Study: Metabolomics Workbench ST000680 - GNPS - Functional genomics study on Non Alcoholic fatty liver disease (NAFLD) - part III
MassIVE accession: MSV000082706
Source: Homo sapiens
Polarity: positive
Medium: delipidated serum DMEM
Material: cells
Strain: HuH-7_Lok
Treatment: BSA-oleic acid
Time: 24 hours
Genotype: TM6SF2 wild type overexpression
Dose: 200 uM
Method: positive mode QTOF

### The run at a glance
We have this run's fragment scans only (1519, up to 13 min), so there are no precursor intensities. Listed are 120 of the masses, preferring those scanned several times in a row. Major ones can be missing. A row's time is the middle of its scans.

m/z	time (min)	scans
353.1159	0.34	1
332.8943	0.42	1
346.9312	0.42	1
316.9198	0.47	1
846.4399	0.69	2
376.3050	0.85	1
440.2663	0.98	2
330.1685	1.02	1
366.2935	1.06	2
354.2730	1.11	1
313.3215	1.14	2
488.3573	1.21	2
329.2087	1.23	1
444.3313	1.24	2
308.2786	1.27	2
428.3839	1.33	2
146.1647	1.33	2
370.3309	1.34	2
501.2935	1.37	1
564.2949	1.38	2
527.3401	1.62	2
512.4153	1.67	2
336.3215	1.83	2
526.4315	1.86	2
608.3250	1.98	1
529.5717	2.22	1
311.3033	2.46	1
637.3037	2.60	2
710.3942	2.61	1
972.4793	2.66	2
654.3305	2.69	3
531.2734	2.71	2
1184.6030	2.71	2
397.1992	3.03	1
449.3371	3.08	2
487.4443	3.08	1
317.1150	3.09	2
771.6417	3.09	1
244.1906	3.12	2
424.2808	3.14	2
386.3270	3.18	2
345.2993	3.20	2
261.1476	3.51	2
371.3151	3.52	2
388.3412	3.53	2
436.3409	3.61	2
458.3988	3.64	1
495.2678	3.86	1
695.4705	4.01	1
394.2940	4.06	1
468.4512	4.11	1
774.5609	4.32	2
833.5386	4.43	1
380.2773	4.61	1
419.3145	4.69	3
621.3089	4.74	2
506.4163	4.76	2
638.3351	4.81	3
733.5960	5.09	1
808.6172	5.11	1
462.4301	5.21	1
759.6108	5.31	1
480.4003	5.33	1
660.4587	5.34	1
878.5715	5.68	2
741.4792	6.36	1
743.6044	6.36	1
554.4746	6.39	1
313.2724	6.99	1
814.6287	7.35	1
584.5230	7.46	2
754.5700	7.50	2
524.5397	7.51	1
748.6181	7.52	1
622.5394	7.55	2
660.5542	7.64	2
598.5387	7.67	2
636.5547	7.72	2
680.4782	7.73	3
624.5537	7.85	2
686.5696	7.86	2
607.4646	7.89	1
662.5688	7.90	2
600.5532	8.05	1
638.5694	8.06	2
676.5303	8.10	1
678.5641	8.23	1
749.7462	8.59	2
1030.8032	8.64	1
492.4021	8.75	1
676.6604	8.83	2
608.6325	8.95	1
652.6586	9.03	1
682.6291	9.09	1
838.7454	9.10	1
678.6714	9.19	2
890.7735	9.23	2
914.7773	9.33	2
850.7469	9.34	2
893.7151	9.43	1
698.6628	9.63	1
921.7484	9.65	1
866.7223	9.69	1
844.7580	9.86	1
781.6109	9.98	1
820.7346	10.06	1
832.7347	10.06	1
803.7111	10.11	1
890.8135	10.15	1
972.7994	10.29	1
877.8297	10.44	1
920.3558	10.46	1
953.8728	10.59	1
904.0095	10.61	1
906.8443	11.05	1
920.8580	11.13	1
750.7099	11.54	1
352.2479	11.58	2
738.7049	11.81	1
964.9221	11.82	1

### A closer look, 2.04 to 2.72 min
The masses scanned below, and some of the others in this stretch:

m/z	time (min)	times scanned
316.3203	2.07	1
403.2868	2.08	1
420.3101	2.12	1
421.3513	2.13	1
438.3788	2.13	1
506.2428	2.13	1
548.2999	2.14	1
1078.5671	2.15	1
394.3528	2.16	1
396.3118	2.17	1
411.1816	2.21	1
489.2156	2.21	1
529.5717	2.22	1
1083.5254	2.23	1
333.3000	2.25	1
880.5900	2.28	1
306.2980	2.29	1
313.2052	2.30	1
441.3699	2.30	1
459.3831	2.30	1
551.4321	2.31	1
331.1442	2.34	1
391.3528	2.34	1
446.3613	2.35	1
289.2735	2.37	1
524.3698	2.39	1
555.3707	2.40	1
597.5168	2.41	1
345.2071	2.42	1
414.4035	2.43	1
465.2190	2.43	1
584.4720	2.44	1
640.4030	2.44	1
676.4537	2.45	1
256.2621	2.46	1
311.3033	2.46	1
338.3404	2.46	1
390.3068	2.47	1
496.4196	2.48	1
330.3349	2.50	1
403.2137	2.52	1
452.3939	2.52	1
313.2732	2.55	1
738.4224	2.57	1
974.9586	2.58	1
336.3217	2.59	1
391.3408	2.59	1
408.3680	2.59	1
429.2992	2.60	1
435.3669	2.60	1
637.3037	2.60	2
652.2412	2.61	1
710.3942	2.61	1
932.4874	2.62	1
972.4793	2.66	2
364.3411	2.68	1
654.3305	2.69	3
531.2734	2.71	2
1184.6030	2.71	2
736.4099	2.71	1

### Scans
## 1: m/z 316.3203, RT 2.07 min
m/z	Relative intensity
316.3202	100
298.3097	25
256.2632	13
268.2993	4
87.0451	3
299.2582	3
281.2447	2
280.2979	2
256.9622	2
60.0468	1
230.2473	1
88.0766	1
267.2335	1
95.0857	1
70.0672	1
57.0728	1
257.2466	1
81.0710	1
Likely formula C19H41NO2 ([M+H]+, ion C19H42NO2+).
Peak formulas, by exact mass: 87.0451: C4H7O2+; 88.0766: C4H10NO+; 230.2473: C14H32NO+; 256.2632: C16H34NO+; 268.2993: C18H38N+; 298.3097: C19H40NO+; 316.3202: C19H42NO2+ precursor

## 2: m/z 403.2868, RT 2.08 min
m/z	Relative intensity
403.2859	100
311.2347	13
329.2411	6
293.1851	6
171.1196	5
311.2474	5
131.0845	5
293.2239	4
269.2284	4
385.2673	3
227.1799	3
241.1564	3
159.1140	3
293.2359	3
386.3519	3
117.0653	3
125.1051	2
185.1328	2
By mass alone: 117.0653 C4H9N2O2+.

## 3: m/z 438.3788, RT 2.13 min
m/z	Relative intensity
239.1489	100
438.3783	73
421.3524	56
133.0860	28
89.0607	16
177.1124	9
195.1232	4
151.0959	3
Likely formula C23H48O6 ([M+NH4]+, ion C23H52NO6+). Likely class: Organooxygen compounds.
Candidates for C23H48O6 [M+NH4]+, with the chance of each: 2-[2-[2-[2-(2-tridecoxyethoxy)ethoxy]ethoxy]ethoxy]ethanol, CCCCCCCCCCCCCOCCOCCOCCOCCOCCO 0.20; CCCCCCCCCCCC(C)OCCOCCOCCOCCOCCO (in silico) 0.08; CC(C)CC(C)CCCC(C)CCOCCOCCOCCOCCOCCO 0.03; not listed 0.69
Peak formulas, by exact mass: 239.1489: C10H23O6+; 421.3524: C23H49O6+; 438.3783: C23H52NO6+ precursor

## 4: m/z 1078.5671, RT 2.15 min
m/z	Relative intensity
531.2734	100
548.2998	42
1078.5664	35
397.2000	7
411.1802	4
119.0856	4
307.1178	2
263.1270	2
Ion formula probably C66H80NO12+. Another ion of the same compound would help confirm this. Some main peaks are unassigned, so the spectrum may be mixed.

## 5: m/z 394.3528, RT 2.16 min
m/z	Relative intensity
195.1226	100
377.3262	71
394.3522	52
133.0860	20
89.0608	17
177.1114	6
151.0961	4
Likely formula C21H44O5 ([M+NH4]+, ion C21H48NO5+). Likely class: Organooxygen compounds.
Candidates for C21H44O5 [M+NH4]+, with the chance of each: 2-[2-[2-(2-tridecoxyethoxy)ethoxy]ethoxy]ethanol, CCCCCCCCCCCCCOCCOCCOCCOCCO 0.26; 2-[2-[2-[2-(11-methyldodecoxy)ethoxy]ethoxy]ethoxy]ethanol, CC(C)CCCCCCCCCCOCCOCCOCCOCCO 0.03; not listed 0.71
Peak formulas, by exact mass: 195.1226: C8H19O5+; 377.3262: C21H45O5+; 394.3522: C21H48NO5+ precursor

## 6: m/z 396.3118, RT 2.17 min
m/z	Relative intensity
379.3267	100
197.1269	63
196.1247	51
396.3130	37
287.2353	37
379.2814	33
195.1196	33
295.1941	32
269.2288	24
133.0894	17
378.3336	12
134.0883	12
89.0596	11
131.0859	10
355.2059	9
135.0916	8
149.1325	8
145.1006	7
Ion formula C23H42NO4+; adduct and structure open.

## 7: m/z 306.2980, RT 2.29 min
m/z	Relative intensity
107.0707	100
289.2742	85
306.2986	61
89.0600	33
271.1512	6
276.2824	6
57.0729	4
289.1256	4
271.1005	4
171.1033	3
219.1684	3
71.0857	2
Likely formula C17H36O3 ([M+NH4]+, ion C17H40NO3+). Likely class: Organooxygen compounds.
Candidates for C17H36O3 [M+NH4]+, with the chance of each: 2-(2-tridecoxyethoxy)ethanol, CCCCCCCCCCCCCOCCOCCO 0.44; 2-[2-(11-methyldodecoxy)ethoxy]ethanol, CC(C)CCCCCCCCCCOCCOCCO 0.03; not listed 0.53
Peak formulas, by exact mass: 107.0707: C4H11O3+; 289.2742: C17H37O3+; 306.2986: C17H40NO3+ precursor

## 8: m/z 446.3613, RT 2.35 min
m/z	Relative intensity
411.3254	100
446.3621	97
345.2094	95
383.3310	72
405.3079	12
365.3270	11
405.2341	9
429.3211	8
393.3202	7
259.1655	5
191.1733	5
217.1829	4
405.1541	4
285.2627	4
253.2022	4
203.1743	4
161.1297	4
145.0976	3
Likely formula C28H44O3 ([M+NH4]+, ion C28H48NO3+).
Candidates for C28H44O3 [M+NH4]+, with the chance of each: CC1CCC2(C(=O)O)CCC3C(=CCC4C3(C)CCC3C(C)(C)C(O)CCC34C)C2C1 0.33; CC1CCCC2(C(=O)O)CCC3C(=CCC4C3(C)CCC3C(C)(C)C(O)CCC34C)C12 0.14; C=C(C)C1CCC2(C(=O)O)CCC3C(CCC4C3CCC3C(C)(C)C(O)CCC43C)C12 0.04; CC1C(O)CCC2(C)C1CCC1(C)C3CCC4(C(=O)O)CCC(C)(C)CC4C3=CCC12 0.04; not listed 0.45
Peak formulas, by exact mass: 383.3310: C27H43O+; 411.3254: C28H43O2+; 446.3621: C28H48NO3+ precursor

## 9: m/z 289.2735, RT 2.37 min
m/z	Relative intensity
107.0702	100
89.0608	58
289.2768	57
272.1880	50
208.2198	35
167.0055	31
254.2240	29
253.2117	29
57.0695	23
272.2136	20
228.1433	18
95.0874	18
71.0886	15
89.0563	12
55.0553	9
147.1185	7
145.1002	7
Comes out with scan 7, and the two masses fit one molecule, C17H36O3, as [M+NH4]+ there and [M+H]+ here. The ion is then C17H37O3+.

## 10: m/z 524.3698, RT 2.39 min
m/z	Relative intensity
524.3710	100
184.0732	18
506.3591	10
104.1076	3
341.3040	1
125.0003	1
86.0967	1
Lipid: LPC 18:0 (C26H54NO7P, [M+H]+).
Peak formulas, by exact mass: 104.1076: C5H14NO+; 125.0003: C2H6O4P+; 184.0732: C5H15NO4P+; 341.3040: C21H41O3+; 506.3591: C26H53NO6P+; 524.3710: C26H55NO7P+ precursor

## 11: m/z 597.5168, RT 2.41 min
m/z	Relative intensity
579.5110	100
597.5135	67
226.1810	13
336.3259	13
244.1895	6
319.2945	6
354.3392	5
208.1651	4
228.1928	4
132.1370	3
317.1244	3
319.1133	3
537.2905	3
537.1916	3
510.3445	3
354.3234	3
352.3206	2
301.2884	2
Tentative formulas, best first: C35H69N2O5+, score 0.18.

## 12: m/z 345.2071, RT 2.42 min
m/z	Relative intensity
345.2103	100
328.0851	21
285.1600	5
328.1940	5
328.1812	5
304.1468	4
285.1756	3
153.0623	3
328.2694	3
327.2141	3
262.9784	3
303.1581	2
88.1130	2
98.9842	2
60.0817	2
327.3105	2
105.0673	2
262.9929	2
Losses from the precursor: NH3 to 328.1812. By mass alone: 88.1130 C5H14N+, 60.0817 C3H10N+.

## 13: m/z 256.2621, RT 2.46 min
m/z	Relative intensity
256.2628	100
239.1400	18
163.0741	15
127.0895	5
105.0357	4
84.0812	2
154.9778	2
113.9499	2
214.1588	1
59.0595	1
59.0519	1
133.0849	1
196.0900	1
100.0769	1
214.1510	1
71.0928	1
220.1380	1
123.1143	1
By mass alone: 84.0812 C5H10N+.

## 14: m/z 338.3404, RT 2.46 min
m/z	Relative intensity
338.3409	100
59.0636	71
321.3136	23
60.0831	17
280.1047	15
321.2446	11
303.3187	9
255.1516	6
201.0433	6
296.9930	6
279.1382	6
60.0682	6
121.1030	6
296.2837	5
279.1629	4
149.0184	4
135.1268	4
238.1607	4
Ion formula probably C22H44NO+.

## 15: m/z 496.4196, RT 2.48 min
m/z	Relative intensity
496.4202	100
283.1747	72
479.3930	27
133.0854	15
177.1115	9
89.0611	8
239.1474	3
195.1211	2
Likely formula C26H54O7 ([M+NH4]+, ion C26H58NO7+). Likely class: Organooxygen compounds.
Peak formulas, by exact mass: 283.1747: C12H27O7+; 479.3930: C26H55O7+; 496.4202: C26H58NO7+ precursor

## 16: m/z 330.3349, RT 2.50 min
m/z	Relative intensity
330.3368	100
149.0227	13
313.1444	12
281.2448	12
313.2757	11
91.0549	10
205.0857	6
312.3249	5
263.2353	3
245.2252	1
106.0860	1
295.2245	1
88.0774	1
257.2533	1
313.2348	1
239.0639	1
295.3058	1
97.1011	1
Ion formula probably C20H44NO2+.

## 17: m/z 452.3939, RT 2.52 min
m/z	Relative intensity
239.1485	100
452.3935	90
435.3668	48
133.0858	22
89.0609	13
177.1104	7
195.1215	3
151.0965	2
Likely formula C24H50O6 ([M+NH4]+, ion C24H54NO6+). Likely class: Organooxygen compounds.
Candidates for C24H50O6 [M+NH4]+, with the chance of each: CCCCCCCCCCCCCCOCCOCCOCCOCCOCCO 0.43; CCCCCCCCCCCCC(C)OCCOCCOCCOCCOCCO (in silico) 0.05; not listed 0.52
Peak formulas, by exact mass: 239.1485: C10H23O6+; 435.3668: C24H51O6+; 452.3935: C24H54NO6+ precursor

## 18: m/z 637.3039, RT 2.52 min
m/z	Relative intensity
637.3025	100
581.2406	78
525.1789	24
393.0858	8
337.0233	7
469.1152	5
Ion formula probably C33H51O8P2+. Another ion of the same compound would help confirm this.
Peak formulas, by exact mass: 337.0233: C11H15O8P2+; 393.0858: C15H23O8P2+; 469.1152: C21H27O8P2+; 525.1789: C25H35O8P2+; 581.2406: C29H43O8P2+; 637.3025: C33H51O8P2+ precursor

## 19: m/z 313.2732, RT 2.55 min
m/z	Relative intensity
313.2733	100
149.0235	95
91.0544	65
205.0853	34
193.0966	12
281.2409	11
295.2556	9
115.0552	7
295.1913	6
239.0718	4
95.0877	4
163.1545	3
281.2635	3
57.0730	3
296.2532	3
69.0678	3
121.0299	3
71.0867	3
Ion formula probably C19H37O3+. Another ion of the same compound would help confirm this.

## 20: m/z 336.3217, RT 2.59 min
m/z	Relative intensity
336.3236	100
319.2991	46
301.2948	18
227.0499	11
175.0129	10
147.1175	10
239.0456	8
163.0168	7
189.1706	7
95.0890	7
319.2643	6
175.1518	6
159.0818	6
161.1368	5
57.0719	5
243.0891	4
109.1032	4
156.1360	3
Unassigned.

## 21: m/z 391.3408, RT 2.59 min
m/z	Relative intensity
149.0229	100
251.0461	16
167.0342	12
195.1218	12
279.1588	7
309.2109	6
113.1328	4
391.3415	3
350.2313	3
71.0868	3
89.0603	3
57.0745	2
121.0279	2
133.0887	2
Ion formula C22H47O5+; adduct and structure open. Another ion of the same compound would help confirm this.

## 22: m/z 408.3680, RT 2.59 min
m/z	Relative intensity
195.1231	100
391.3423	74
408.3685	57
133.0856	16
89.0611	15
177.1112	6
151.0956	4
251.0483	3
Tentatively 2-[2-[2-(2-tetradecoxyethoxy)ethoxy]ethoxy]ethanol, CCCCCCCCCCCCCCOCCOCCOCCOCCO or a related isomer (C22H46O5, [M+NH4]+). Likely class: Organooxygen compounds.
Peak formulas, by exact mass: 195.1231: C8H19O5+; 391.3423: C22H47O5+; 408.3685: C22H50NO5+ precursor

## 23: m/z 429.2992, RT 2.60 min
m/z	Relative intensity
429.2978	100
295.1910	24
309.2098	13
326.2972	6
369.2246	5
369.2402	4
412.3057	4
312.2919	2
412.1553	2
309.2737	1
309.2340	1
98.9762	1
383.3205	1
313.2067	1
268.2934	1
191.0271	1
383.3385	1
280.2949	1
Elutes with scan 22, and together they fit one molecule, C22H46O5, as [M+NH4]+ there and [M+K]+ here. So this ion is probably C22H46KO5+.

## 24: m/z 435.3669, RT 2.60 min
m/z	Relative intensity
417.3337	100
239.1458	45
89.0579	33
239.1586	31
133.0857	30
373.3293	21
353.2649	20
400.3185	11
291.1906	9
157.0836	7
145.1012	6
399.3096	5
Comes out with scan 17, and the two masses fit one molecule, C24H50O6, as [M+NH4]+ there and [M+H]+ here. The ion is then C24H51O6+.

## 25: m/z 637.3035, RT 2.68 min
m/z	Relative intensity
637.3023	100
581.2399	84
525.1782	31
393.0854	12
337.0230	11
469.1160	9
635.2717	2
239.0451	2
Ion formula probably C33H51O8P2+. Another ion of the same compound would help confirm this.
Peak formulas, by exact mass: 337.0230: C11H15O8P2+; 393.0854: C15H23O8P2+; 469.1160: C21H27O8P2+; 525.1782: C25H35O8P2+; 581.2399: C29H43O8P2+; 637.3023: C33H51O8P2+ precursor

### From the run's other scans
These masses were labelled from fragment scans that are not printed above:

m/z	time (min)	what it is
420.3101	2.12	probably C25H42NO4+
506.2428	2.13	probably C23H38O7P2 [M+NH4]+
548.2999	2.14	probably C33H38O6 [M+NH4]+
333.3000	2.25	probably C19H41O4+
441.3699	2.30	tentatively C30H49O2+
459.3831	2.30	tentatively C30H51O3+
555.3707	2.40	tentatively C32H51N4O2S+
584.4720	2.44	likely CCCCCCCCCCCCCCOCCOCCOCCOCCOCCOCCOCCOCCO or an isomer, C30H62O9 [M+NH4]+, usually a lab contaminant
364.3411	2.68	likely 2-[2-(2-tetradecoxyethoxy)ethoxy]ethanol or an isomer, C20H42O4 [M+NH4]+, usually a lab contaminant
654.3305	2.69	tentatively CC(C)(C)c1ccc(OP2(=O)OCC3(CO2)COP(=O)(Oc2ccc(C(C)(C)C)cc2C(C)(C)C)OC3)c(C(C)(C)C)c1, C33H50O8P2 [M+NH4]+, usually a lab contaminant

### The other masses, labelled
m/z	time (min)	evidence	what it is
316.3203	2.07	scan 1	probably C19H41NO2 [M+H]+
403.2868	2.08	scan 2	not assigned
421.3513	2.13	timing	probably [M+H]+ of the molecule that gives 438.3788 (C23H48O6), in a PEG-type series, so probably a contaminant
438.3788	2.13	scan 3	probably C23H48O6 [M+NH4]+, in a PEG-type series, so probably a contaminant
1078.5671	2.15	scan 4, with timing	probably [2M+NH4]+ of the molecule that gives 548.2999 (C33H38O6)
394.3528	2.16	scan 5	probably C21H44O5 [M+NH4]+, in a PEG-type series, so probably a contaminant
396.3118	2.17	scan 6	probably C23H42NO4+
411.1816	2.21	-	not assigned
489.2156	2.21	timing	probably [M+H]+ of the molecule that gives 506.2428 (C23H38O7P2)
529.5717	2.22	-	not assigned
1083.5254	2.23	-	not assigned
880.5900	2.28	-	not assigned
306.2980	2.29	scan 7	probably C17H36O3 [M+NH4]+
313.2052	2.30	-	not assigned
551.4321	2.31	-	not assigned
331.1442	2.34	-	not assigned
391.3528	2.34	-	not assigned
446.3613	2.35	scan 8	probably C28H44O3 [M+NH4]+
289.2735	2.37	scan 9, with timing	probably [M+H]+ of the molecule that gives 306.2980 (C17H36O3)
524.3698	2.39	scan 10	LPC 18:0, C26H54NO7P [M+H]+
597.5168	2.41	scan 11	not assigned
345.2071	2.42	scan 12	not assigned
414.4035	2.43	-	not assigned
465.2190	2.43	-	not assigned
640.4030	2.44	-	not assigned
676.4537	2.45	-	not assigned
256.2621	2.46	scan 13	not assigned
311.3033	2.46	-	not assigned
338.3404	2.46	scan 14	tentatively C22H44NO+
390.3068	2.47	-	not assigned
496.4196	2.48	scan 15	probably C26H54O7 [M+NH4]+, in a PEG-type series, so probably a contaminant
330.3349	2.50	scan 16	tentatively C20H44NO2+
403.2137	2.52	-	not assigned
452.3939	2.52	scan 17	probably C24H50O6 [M+NH4]+, in a PEG-type series, so probably a contaminant
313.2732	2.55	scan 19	tentatively C19H37O3+
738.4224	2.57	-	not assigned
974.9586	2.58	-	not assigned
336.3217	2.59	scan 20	not assigned
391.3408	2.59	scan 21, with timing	probably [M+H]+ of the molecule that gives 408.3680 (C22H46O5), usually a lab contaminant
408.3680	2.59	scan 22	tentatively 2-[2-[2-(2-tetradecoxyethoxy)ethoxy]ethoxy]ethanol or an isomer, C22H46O5 [M+NH4]+, usually a lab contaminant
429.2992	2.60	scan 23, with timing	probably [M+K]+ of the molecule that gives 408.3680 (C22H46O5), usually a lab contaminant
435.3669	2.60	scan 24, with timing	probably [M+H]+ of the molecule that gives 452.3939 (C24H50O6), in a PEG-type series, so probably a contaminant
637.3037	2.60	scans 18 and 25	tentatively C33H51O8P2+
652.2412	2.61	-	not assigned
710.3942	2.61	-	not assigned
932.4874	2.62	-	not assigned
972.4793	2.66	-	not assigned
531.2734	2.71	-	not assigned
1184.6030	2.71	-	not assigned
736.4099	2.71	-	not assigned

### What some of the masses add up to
- At 2.13 min, 2 masses probably come from one molecule, C23H48O6, in a PEG-type series, so probably a contaminant: 438.3788 [M+NH4]+ and 421.3513 [M+H]+.
- At 2.13 min, 2 masses probably come from one molecule, C23H38O7P2: 506.2428 [M+NH4]+ and 489.2156 [M+H]+.
- At 2.14 min, 2 masses probably come from one molecule, C33H38O6: 548.2999 [M+NH4]+ and 1078.5671 [2M+NH4]+.
- At 2.29 min, 2 masses probably come from one molecule, C17H36O3: 306.2980 [M+NH4]+ and 289.2735 [M+H]+.
- At 2.52 min, 2 masses probably come from one molecule, C24H50O6, in a PEG-type series, so probably a contaminant: 452.3939 [M+NH4]+ and 435.3669 [M+H]+.
- At 2.59 min, 3 masses probably come from one molecule, tentatively 2-[2-[2-(2-tetradecoxyethoxy)ethoxy]ethoxy]ethanol or an isomer (C22H46O5), usually a lab contaminant: 408.3680 [M+NH4]+, 391.3408 [M+H]+ and 429.2992 [M+K]+.